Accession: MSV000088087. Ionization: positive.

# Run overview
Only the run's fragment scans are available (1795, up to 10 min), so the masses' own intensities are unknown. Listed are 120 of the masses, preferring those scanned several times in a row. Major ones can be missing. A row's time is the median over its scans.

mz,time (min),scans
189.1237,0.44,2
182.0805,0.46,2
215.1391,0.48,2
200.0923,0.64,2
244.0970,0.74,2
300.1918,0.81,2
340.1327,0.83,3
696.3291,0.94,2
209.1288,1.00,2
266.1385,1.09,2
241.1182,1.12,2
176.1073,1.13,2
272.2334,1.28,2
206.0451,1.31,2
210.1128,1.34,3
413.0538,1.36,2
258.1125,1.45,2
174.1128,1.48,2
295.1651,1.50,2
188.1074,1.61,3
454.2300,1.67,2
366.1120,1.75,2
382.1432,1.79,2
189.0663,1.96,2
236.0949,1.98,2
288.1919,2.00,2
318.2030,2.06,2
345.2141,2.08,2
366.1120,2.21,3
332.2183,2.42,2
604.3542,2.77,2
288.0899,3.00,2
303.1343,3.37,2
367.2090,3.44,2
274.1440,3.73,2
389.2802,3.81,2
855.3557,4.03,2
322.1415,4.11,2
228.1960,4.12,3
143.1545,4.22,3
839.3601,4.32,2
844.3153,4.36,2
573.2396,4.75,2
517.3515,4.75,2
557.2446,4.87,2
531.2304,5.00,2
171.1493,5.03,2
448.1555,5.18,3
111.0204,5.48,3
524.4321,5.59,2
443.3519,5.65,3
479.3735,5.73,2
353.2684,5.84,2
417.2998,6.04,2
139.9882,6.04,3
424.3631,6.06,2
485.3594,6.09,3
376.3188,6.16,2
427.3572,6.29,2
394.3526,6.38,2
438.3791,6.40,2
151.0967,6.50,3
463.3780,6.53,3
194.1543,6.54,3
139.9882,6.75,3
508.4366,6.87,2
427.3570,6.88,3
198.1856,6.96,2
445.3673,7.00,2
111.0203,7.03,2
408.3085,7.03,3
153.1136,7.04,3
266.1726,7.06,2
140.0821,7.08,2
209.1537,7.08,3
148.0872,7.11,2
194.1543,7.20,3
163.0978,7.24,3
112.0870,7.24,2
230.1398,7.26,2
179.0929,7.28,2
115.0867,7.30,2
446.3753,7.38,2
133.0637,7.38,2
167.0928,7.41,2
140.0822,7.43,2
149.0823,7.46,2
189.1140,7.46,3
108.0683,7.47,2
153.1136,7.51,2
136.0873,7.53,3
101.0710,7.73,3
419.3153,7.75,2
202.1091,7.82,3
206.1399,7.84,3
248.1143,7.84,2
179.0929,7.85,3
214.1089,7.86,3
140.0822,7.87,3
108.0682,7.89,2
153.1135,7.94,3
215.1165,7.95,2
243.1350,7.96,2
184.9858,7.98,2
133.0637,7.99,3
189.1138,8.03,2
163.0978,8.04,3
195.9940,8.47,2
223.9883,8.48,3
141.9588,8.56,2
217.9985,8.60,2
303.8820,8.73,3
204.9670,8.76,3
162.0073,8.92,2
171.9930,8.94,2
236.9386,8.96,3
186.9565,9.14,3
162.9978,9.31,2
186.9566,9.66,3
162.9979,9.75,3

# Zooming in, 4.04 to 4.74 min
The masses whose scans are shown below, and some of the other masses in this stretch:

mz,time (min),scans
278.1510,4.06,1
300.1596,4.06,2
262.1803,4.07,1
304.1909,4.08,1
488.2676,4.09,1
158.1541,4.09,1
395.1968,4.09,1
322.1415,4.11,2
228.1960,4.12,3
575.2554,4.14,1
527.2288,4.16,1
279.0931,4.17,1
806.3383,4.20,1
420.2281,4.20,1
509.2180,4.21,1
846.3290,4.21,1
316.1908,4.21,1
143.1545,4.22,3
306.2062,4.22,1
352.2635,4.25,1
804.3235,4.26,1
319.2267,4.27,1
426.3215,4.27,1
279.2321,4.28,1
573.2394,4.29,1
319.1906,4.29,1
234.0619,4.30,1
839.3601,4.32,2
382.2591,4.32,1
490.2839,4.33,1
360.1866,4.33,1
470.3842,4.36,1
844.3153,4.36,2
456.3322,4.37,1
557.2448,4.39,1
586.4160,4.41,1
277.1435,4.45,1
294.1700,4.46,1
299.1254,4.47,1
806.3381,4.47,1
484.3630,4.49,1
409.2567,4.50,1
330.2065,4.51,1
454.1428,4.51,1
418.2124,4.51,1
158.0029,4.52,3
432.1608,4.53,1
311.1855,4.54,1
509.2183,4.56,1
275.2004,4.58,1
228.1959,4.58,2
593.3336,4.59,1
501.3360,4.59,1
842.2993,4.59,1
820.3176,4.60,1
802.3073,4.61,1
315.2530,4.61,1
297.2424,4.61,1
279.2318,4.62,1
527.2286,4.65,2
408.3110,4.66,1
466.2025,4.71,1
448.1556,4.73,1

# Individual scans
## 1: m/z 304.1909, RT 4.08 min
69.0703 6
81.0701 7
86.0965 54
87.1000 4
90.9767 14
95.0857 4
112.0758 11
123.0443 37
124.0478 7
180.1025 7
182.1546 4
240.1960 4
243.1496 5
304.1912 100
Composition C18H26NO3+; not identified further.
Assigned peaks:
  69.0703 C5H9+
  81.0701 C6H9+
  86.0965 C5H12N+
  95.0857 C7H11+
  112.0758 C6H10NO+
  123.0443 C7H7O2+
  180.1025 C10H14NO2+
  182.1546 C11H20NO+
  304.1912 C18H26NO3+ (precursor)

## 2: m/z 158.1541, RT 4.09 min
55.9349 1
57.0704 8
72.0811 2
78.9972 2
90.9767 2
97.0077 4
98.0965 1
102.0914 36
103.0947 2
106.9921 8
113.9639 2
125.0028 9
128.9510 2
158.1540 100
Composition C9H20NO+; not identified further.
Assigned peaks:
  57.0704 C4H9+
  72.0811 C4H10N+
  102.0914 C5H12NO+
  158.1540 C9H20NO+ (precursor)

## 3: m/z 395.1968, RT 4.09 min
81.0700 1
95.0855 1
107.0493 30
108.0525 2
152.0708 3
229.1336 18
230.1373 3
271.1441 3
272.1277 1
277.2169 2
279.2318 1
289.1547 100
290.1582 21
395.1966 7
C23H27N2O4+; most likely C23H26N2O4 as [M+H]+. No structure assigned.
Assigned peaks:
  107.0493 C7H7O+
  229.1336 C14H17N2O+
  289.1547 C16H21N2O3+
  395.1966 C23H27N2O4+ (precursor)

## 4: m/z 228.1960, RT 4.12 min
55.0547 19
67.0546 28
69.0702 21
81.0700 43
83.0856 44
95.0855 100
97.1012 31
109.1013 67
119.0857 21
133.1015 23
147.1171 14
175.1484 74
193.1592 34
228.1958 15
Composition C13H26NO2+; not identified further. Likely class: Fatty Acyls.
Assigned peaks:
  55.0547 C4H7+
  67.0546 C5H7+
  69.0702 C5H9+
  81.0700 C6H9+
  83.0856 C6H11+
  95.0855 C7H11+
  97.1012 C7H13+
  109.1013 C8H13+
  119.0857 C9H11+
  133.1015 C10H13+
  147.1171 C11H15+
  175.1484 C13H19+
  193.1592 C13H21O+
  228.1958 C13H26NO2+ (precursor)

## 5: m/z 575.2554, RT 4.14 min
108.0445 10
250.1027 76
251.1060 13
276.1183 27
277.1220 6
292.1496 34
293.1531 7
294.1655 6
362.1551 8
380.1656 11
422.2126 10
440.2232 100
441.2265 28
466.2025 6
Tentative: para-Hydroxyatorvastatin (C33H35FN2O6, [M+H]+), CC(C)c1c(C(=O)Nc2ccc(O)cc2)c(-c2ccccc2)c(-c2ccc(F)cc2)n1CCC(O)CC(O)CC(=O)O, or a close isomer. Could also be ortho-Hydroxyatorvastatin (CC(C)c1c(C(=O)Nc2ccccc2O)c(-c2ccccc2)c(-c2ccc(F)cc2)n1CCC(O)CC(O)CC(=O)O).
Assigned peaks:
  108.0445 C6H6NO+
  250.1027 C17H13FN+
  276.1183 C19H15FN+
  292.1496 C20H19FN+
  294.1655 C20H21FN+

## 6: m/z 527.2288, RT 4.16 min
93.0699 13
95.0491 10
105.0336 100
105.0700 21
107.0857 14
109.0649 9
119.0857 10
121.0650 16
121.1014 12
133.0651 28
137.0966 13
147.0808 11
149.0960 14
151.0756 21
Composition C29H35O9+; not identified further.
Assigned peaks:
  93.0699 C7H9+
  95.0491 C6H7O+
  105.0336 C7H5O+
  105.0700 C8H9+
  107.0857 C8H11+
  109.0649 C7H9O+
  119.0857 C9H11+
  121.0650 C8H9O+
  121.1014 C9H13+
  133.0651 C9H9O+
  137.0966 C9H13O+
  147.0808 C10H11O+
  149.0960 C10H13O+
  151.0756 C9H11O2+

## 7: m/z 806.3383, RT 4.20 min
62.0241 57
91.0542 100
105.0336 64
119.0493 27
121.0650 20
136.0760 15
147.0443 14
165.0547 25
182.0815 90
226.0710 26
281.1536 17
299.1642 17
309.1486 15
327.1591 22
[M+H]+ of C43H51NO14; a weak lead is CC(=O)OC12COC1C1OC1C1(C)C(=O)C(O)C3=C(C)C(OC(=O)C(O)C(NC(=O)OC(C)(C)C)c4ccccc4)CC(O)(C(OC(=O)c4ccccc4)C21)C3(C)C or something close to it. Likely class: Prenol lipids.
Assigned peaks:
  62.0241 CH4NO2+
  91.0542 C7H7+
  105.0336 C7H5O+
  119.0493 C8H7O+
  121.0650 C8H9O+
  136.0760 C8H10NO+
  147.0443 C9H7O2+
  165.0547 C9H9O3+
  182.0815 C9H12NO3+
  226.0710 C10H12NO5+
  281.1536 C19H21O2+
  299.1642 C19H23O3+
  309.1486 C20H21O3+
  327.1591 C20H23O4+

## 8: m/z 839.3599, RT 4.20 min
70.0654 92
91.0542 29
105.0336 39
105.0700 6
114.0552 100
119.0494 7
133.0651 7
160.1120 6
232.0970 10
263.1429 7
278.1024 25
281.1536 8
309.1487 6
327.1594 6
[M+NH4]+ of C43H51NO15; a weak lead is CC(=O)OC12COC1CC(O)C1(C)C(=O)C(O)C3=C(C)C(OC(=O)C(O)C(c4ccccc4)N4C(=O)OC(C)(C)C4O)CC(O)(C(OC(=O)c4ccccc4)C21)C3(C)C or something close to it. Likely class: Prenol lipids.
Assigned peaks:
  70.0654 C4H8N+
  91.0542 C7H7+
  105.0336 C7H5O+
  105.0700 C8H9+
  114.0552 C5H8NO2+
  119.0494 C8H7O+
  133.0651 C9H9O+
  160.1120 C11H14N+
  232.0970 C13H14NO3+
  263.1429 C19H19O+
  278.1024 C14H16NO5+
  281.1536 C19H21O2+
  309.1487 C20H21O3+
  327.1594 C20H23O4+
Ranked candidates for C43H51NO15 [M+NH4]+:
  CC(=O)OC12COC1CC(O)C1(C)C(=O)C(O)C3=C(C)C(OC(=O)C(O)C(c4ccccc4)N4C(=O)OC(C)(C)C4O)CC(O)(C(OC(=O)c4ccccc4)C21)C3(C)C 0.28
  something else 0.72

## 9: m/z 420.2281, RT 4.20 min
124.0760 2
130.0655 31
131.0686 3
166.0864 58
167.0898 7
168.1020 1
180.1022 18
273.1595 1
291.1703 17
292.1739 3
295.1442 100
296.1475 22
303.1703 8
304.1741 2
Tentative composition C25H30N3O3+.
Assigned peaks:
  130.0655 C9H8N+
  166.0864 C9H12NO2+
  180.1022 C10H14NO2+
  291.1703 C16H23N2O3+
  295.1442 C18H19N2O2+
  303.1703 C17H23N2O3+

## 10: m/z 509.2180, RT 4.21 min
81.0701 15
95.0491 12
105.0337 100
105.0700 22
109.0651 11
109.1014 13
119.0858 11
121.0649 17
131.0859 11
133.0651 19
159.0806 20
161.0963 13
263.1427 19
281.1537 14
Tentative composition C29H33O8+. Another ion of the same compound would help confirm this.
Assigned peaks:
  81.0701 C6H9+
  95.0491 C6H7O+
  105.0337 C7H5O+
  105.0700 C8H9+
  109.0651 C7H9O+
  109.1014 C8H13+
  119.0858 C9H11+
  121.0649 C8H9O+
  131.0859 C10H11+
  133.0651 C9H9O+
  159.0806 C11H11O+
  161.0963 C11H13O+
  263.1427 C19H19O+
  281.1537 C19H21O2+

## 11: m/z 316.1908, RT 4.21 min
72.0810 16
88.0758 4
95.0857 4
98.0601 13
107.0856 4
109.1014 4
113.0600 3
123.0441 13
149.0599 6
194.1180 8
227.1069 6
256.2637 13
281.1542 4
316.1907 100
Composition C19H26NO3+; not identified further.
Assigned peaks:
  72.0810 C4H10N+
  88.0758 C4H10NO+
  95.0857 C7H11+
  98.0601 C5H8NO+
  107.0856 C8H11+
  109.1014 C8H13+
  113.0600 C6H9O2+
  123.0441 C7H7O2+
  149.0599 C9H9O2+
  194.1180 C11H16NO2+
  227.1069 C15H15O2+
  281.1542 C19H21O2+
  316.1907 C19H26NO3+ (precursor)

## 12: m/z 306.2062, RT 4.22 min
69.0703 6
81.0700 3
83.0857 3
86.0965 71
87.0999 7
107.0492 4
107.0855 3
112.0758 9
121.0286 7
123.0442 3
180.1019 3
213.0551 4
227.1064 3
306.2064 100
C18H28NO3+; most likely C18H27NO3 as [M+H]+. No structure assigned.
Assigned peaks:
  69.0703 C5H9+
  81.0700 C6H9+
  83.0857 C6H11+
  86.0965 C5H12N+
  107.0492 C7H7O+
  107.0855 C8H11+
  112.0758 C6H10NO+
  121.0286 C7H5O2+
  306.2064 C18H28NO3+ (precursor)
Ranked candidates for C18H27NO3 [M+H]+:
  O=C(CCCCCCc1ccc(O)c(O)c1)N1CCCCC1 (in silico) 0.23
  something else 0.77

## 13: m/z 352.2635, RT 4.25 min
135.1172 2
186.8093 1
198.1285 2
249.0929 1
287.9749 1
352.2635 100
Tentative composition C24H34NO+.

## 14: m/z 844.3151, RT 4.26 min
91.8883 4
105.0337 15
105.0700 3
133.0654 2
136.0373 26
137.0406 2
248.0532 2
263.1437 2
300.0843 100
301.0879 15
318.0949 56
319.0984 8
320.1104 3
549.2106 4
Comes out with scan 8, and together they fit one molecule, C43H51NO15, as [M+NH4]+ there and [M+Na]+ here. That would make the ion C43H51NNaO15+.
Assigned peaks:
  105.0337 C7H5O+
  136.0373 C5H7NNaO2+
  300.0843 C14H15NNaO5+
  318.0949 C14H17NNaO6+
Ranked candidates for C43H51NO15 [M+Na]+:
  CC(=O)OC12COC1CC(O)C1(C)C(=O)C(O)C3=C(C)C(OC(=O)C(O)C(c4ccccc4)N4C(=O)OC(C)(C)C4O)CC(O)(C(OC(=O)c4ccccc4)C21)C3(C)C 0.39
  CC(=O)OC12COC1CC(O)C1(C)C(=O)C(O)C3=C(C)C(OC(=O)C(O)C(NC(=O)CCCC(=O)O)c4ccccc4)CC(O)(C(OC(=O)c4ccccc4)C21)C3(C)C 0.06
  something else 0.55

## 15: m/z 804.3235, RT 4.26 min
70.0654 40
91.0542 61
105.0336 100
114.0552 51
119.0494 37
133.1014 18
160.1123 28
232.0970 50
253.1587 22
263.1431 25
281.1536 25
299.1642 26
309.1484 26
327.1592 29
Comes out with scan 8, and together they fit one molecule, C43H51NO15, as [M+NH4]+ there and [M+H-H2O]+ here. So this ion is probably C43H50NO14+.
Assigned peaks:
  70.0654 C4H8N+
  91.0542 C7H7+
  105.0336 C7H5O+
  114.0552 C5H8NO2+
  119.0494 C8H7O+
  133.1014 C10H13+
  160.1123 C11H14N+
  232.0970 C13H14NO3+
  253.1587 C18H21O+
  263.1431 C19H19O+
  281.1536 C19H21O2+
  299.1642 C19H23O3+
  309.1484 C20H21O3+
  327.1592 C20H23O4+

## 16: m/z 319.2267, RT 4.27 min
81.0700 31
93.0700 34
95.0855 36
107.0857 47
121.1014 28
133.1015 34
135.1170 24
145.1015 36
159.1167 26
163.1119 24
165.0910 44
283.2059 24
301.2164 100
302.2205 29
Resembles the [M+H-2H2O]+ spectrum of FA 18:2;O3 (m/z 293.2111); the precursor differs by +C2H2. Ion formula C20H31O3+. The link is tentative.
Assigned peaks:
  81.0700 C6H9+
  93.0700 C7H9+
  95.0855 C7H11+
  107.0857 C8H11+
  121.1014 C9H13+
  133.1015 C10H13+
  135.1170 C10H15+
  145.1015 C11H13+
  159.1167 C12H15+
  163.1119 C11H15O+
  283.2059 C20H27O+
  301.2164 C20H29O2+

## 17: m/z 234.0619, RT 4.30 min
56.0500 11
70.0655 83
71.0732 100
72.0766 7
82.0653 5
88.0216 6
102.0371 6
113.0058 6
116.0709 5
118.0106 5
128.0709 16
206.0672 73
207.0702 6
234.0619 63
Losses from the precursor: CO to 206.0672. Candidate ion formulas, none certain: C9H16NO2S2+ 0.86. If right, neutral C9H15NO2S2, [M+H]+. If C9H16NO2S2+: fragment formulas: 206.0672 C8H16NOS2+, 128.0709 C6H10NO2+, 116.0709 C5H10NO2+, 113.0058 C5H5OS+, 102.0371 C4H8NS+, 88.0216 C3H6NS+, 82.0653 C5H8N+, 70.0655 C4H8N+, 56.0500 C3H6N+. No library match.

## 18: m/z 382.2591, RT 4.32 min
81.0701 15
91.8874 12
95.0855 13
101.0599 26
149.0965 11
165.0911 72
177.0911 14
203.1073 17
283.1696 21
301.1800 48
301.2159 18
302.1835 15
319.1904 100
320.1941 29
C21H36NO5+; most likely C21H32O5 as [M+NH4]+. No structure assigned. Likely class: Benzopyrans.
Assigned peaks:
  81.0701 C6H9+
  95.0855 C7H11+
  101.0599 C5H9O2+
  149.0965 C10H13O+
  165.0911 C10H13O2+
  177.0911 C11H13O2+
  203.1073 C13H15O2+
  283.1696 C19H23O2+
  301.1800 C19H25O3+
  301.2159 C20H29O2+
  319.1904 C19H27O4+

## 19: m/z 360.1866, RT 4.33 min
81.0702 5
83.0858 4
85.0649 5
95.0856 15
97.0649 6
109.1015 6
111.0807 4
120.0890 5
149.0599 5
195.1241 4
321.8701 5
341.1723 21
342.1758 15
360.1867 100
Tentative composition C19H28NaO5+. What was isolated is the M+1 isotope of that ion.

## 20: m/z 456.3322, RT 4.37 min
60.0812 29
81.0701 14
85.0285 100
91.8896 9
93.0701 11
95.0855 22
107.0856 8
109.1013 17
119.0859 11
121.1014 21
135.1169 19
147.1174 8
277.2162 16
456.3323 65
Fragments are those of a acylcarnitine. Mass fits CAR 18:2;O2, C25H45NO6, as [M+H]+.
Assigned peaks:
  60.0812 C3H10N+
  81.0701 C6H9+
  85.0285 C4H5O2+
  93.0701 C7H9+
  95.0855 C7H11+
  107.0856 C8H11+
  109.1013 C8H13+
  119.0859 C9H11+
  121.1014 C9H13+
  135.1169 C10H15+
  147.1174 C11H15+
  277.2162 C18H29O2+
  456.3323 C25H46NO6+ (precursor)

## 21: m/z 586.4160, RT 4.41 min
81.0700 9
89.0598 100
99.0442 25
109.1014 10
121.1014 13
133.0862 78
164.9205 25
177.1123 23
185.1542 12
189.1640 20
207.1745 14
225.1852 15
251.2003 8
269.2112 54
C28H60NO11+; most likely C28H56O11 as [M+NH4]+. No structure assigned.
Assigned peaks:
  81.0700 C6H9+
  89.0598 C4H9O2+
  99.0442 C5H7O2+
  109.1014 C8H13+
  121.1014 C9H13+
  133.0862 C6H13O3+
  177.1123 C8H17O4+
  185.1542 C11H21O2+
  189.1640 C14H21+
  207.1745 C14H23O+
  225.1852 C14H25O2+
  251.2003 C16H27O2+
  269.2112 C16H29O3+

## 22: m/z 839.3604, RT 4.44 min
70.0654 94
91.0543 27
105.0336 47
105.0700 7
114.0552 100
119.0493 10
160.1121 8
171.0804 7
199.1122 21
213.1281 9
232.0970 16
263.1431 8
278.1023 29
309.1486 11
[M+NH4]+ of C43H51NO15; a weak lead is CC(=O)OC12COC1CC(O)C1(C)C(=O)C(O)C3=C(C)C(OC(=O)C(O)C(c4ccccc4)N4C(=O)OC(C)(C)C4O)CC(O)(C(OC(=O)c4ccccc4)C21)C3(C)C or something close to it. Likely class: Prenol lipids.
Assigned peaks:
  70.0654 C4H8N+
  91.0543 C7H7+
  105.0336 C7H5O+
  105.0700 C8H9+
  114.0552 C5H8NO2+
  119.0493 C8H7O+
  160.1121 C11H14N+
  171.0804 C12H11O+
  199.1122 C14H15O+
  213.1281 C15H17O+
  232.0970 C13H14NO3+
  263.1431 C19H19O+
  278.1023 C14H16NO5+
  309.1486 C20H21O3+
Ranked candidates for C43H51NO15 [M+NH4]+:
  CC(=O)OC12COC1CC(O)C1(C)C(=O)C(O)C3=C(C)C(OC(=O)C(O)C(c4ccccc4)N4C(=O)OC(C)(C)C4O)CC(O)(C(OC(=O)c4ccccc4)C21)C3(C)C 0.28
  something else 0.72

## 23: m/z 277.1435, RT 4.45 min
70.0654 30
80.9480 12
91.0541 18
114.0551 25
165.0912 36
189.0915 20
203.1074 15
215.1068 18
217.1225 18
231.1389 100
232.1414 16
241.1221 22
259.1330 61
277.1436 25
Losses from the precursor: H2O to 259.1330, 2 H2O to 241.1221, CH2O2 to 231.1389, C2H4O2 to 217.1225. Fragments with one fitting formula: 165.0912 C10H13O2+, 114.0551 C5H8NO2+, 91.0541 C7H7+, 70.0654 C4H8N+. Possible markers: 91.0541 (benzyl or tropylium), 70.0654 (proline immonium). Formula: undetermined. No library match.

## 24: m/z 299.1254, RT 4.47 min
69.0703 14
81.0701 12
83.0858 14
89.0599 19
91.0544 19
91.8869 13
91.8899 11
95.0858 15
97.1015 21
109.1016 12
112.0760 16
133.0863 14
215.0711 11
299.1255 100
Tentative composition C16H20NaO4+.
Assigned peaks:
  69.0703 C5H9+
  81.0701 C6H9+
  83.0858 C6H11+
  91.0544 C7H7+
  95.0858 C7H11+
  97.1015 C7H13+
  109.1016 C8H13+
  215.0711 C13H11O3+
  299.1255 C16H20NaO4+ (precursor)

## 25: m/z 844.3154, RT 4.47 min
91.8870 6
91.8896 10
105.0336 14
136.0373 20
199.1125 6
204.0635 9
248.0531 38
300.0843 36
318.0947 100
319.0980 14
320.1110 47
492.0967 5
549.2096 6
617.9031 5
This mass peaks at the same time as that of scan 8, and together they fit one molecule, C43H51NO15, as [M+NH4]+ there and [M+Na]+ here. So this ion is probably C43H51NNaO15+.
Assigned peaks:
  105.0336 C7H5O+
  136.0373 C5H7NNaO2+
  199.1125 C14H15O+
  204.0635 C9H11NNaO3+
  248.0531 C10H11NNaO5+
  300.0843 C14H15NNaO5+
  318.0947 C14H17NNaO6+
  320.1110 C14H19NNaO6+
  492.0967 C16H23NNaO15+
  549.2096 C29H34NaO9+
Ranked candidates for C43H51NO15 [M+Na]+:
  CC(=O)OC12COC1CC(O)C1(C)C(=O)C(O)C3=C(C)C(OC(=O)C(O)C(c4ccccc4)N4C(=O)OC(C)(C)C4O)CC(O)(C(OC(=O)c4ccccc4)C21)C3(C)C 0.39
  CC(=O)OC12COC1CC(O)C1(C)C(=O)C(O)C3=C(C)C(OC(=O)C(O)C(NC(=O)CCCC(=O)O)c4ccccc4)CC(O)(C(OC(=O)c4ccccc4)C21)C3(C)C 0.05
  CC(=O)OC12COC1CC(O)C1(C)C(=O)C(O)C3=C(C)C(OC(=O)C(O)C(NC(=O)OC(C)(C)C=O)c4ccccc4)CC(O)(C(OC(=O)c4ccccc4)C21)C3(C)C 0.04
  something else 0.52

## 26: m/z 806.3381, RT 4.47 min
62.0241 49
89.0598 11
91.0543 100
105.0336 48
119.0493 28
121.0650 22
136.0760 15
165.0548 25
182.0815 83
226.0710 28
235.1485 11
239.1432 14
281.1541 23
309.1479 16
[M+H]+ of C43H51NO14; a weak lead is CC(=O)OC12COC1C1OC1C1(C)C(=O)C(O)C3=C(C)C(OC(=O)C(O)C(NC(=O)OC(C)(C)C)c4ccccc4)CC(O)(C(OC(=O)c4ccccc4)C21)C3(C)C or something close to it.
Assigned peaks:
  62.0241 CH4NO2+
  89.0598 C4H9O2+
  91.0543 C7H7+
  105.0336 C7H5O+
  119.0493 C8H7O+
  121.0650 C8H9O+
  136.0760 C8H10NO+
  165.0548 C9H9O3+
  182.0815 C9H12NO3+
  226.0710 C10H12NO5+
  235.1485 C18H19+
  239.1432 C17H19O+
  281.1541 C19H21O2+

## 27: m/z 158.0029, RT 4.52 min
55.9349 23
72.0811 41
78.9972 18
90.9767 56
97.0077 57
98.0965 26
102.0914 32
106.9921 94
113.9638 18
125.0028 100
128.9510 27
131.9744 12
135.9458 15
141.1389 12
Formula: undetermined. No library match.

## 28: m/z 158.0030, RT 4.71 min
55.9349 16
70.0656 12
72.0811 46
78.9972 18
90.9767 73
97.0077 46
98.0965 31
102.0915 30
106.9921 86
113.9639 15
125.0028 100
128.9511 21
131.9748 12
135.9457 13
Formula: undetermined. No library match.

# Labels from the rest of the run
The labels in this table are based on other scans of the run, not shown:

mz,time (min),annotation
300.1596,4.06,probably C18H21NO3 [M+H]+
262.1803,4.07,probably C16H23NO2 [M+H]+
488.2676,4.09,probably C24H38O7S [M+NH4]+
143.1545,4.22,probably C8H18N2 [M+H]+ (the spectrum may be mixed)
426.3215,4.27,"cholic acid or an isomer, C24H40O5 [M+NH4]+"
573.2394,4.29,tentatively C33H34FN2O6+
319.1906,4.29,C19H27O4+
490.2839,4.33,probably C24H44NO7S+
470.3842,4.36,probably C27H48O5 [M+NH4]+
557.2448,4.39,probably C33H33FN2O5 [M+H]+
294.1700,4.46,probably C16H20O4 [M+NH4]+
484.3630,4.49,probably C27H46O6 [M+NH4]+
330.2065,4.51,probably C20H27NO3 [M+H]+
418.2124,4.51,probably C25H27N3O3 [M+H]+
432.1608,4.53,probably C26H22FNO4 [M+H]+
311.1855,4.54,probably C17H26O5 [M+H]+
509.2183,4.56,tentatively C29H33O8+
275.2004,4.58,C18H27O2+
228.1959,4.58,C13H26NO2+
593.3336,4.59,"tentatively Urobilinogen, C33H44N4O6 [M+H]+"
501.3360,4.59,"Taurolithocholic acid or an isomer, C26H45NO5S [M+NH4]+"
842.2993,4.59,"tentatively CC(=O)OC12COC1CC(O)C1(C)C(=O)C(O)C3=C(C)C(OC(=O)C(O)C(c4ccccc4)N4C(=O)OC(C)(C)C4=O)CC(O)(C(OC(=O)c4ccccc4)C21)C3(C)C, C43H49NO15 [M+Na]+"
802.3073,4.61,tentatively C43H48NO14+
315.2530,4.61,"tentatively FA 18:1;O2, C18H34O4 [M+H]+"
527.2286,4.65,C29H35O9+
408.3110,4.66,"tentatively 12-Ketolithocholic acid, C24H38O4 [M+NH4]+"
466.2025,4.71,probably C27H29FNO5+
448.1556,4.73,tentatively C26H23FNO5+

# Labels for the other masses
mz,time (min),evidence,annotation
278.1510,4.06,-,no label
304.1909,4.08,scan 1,C18H26NO3+
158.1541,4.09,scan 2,C9H20NO+
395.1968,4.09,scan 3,probably C23H26N2O4 [M+H]+
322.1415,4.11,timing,probably [M+Na]+ of the molecule that gives 300.1596 (C18H21NO3)
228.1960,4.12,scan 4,C13H26NO2+
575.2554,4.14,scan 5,"tentatively para-Hydroxyatorvastatin or an isomer, C33H35FN2O6 [M+H]+"
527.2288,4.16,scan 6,C29H35O9+
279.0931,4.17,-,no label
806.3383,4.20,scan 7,"tentatively CC(=O)OC12COC1C1OC1C1(C)C(=O)C(O)C3=C(C)C(OC(=O)C(O)C(NC(=O)OC(C)(C)C)c4ccccc4)CC(O)(C(OC(=O)c4ccccc4)C21)C3(C)C or an isomer, C43H51NO14 [M+H]+"
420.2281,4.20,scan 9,tentatively C25H30N3O3+
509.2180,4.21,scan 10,tentatively C29H33O8+
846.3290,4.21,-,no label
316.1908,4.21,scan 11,C19H26NO3+
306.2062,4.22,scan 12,probably C18H27NO3 [M+H]+
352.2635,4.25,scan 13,tentatively C24H34NO+
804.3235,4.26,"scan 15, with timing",probably [M+H-H2O]+ of the molecule that gives 839.3601 (C43H51NO15)
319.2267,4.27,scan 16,C20H31O3+
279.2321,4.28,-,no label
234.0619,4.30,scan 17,no label
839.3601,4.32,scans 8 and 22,"tentatively CC(=O)OC12COC1CC(O)C1(C)C(=O)C(O)C3=C(C)C(OC(=O)C(O)C(c4ccccc4)N4C(=O)OC(C)(C)C4O)CC(O)(C(OC(=O)c4ccccc4)C21)C3(C)C or an isomer, C43H51NO15 [M+NH4]+"
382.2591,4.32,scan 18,probably C21H32O5 [M+NH4]+
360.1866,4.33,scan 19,perhaps an isotope peak of C19H28NaO5+
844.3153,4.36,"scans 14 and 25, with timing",probably [M+Na]+ of the molecule that gives 839.3601 (C43H51NO15)
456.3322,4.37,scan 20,"CAR 18:2;O2, C25H45NO6 [M+H]+"
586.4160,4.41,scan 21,probably C28H56O11 [M+NH4]+
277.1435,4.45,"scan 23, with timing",probably [M+H]+ of the molecule that gives 294.1700 (C16H20O4)
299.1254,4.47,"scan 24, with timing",probably [M+Na]+ of the molecule that gives 294.1700 (C16H20O4)
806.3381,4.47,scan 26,"tentatively CC(=O)OC12COC1C1OC1C1(C)C(=O)C(O)C3=C(C)C(OC(=O)C(O)C(NC(=O)OC(C)(C)C)c4ccccc4)CC(O)(C(OC(=O)c4ccccc4)C21)C3(C)C or an isomer, C43H51NO14 [M+H]+"
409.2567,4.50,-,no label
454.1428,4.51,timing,probably [M+Na]+ of the molecule that gives 432.1608 (C26H22FNO4)
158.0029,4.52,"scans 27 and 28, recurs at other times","no label (perhaps background, or a peak's tail)"
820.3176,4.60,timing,probably [M+H]+ of the molecule that gives 842.2993 (C43H49NO15)
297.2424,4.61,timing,probably [M+H-H2O]+ of the molecule that gives 315.2530 (tentatively FA 18:1;O2)
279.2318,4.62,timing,probably [M+H-2H2O]+ of the molecule that gives 315.2530 (tentatively FA 18:1;O2)

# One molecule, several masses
- At 4.06 min, 2 masses probably come from one molecule, C18H21NO3: 300.1596 [M+H]+ and 322.1415 [M+Na]+.
- At 4.32 min, 3 masses probably come from one molecule, tentatively CC(=O)OC12COC1CC(O)C1(C)C(=O)C(O)C3=C(C)C(OC(=O)C(O)C(c4ccccc4)N4C(=O)OC(C)(C)C4O)CC(O)(C(OC(=O)c4ccccc4)C21)C3(C)C or an isomer (C43H51NO15): 839.3601 [M+NH4]+, 844.3153 [M+Na]+ and 804.3235 [M+H-H2O]+.
- At 4.46 min, 3 masses probably come from one molecule, C16H20O4: 294.1700 [M+NH4]+, 277.1435 [M+H]+ and 299.1254 [M+Na]+.
- At 4.53 min, 2 masses probably come from one molecule, C26H22FNO4: 432.1608 [M+H]+ and 454.1428 [M+Na]+.
- At 4.59 min, 2 masses probably come from one molecule, tentatively CC(=O)OC12COC1CC(O)C1(C)C(=O)C(O)C3=C(C)C(OC(=O)C(O)C(c4ccccc4)N4C(=O)OC(C)(C)C4=O)CC(O)(C(OC(=O)c4ccccc4)C21)C3(C)C (C43H49NO15): 842.2993 [M+Na]+ and 820.3176 [M+H]+.
- At 4.61 min, 3 masses probably come from one molecule, tentatively FA 18:1;O2 (C18H34O4): 315.2530 [M+H]+, 297.2424 [M+H-H2O]+ and 279.2318 [M+H-2H2O]+.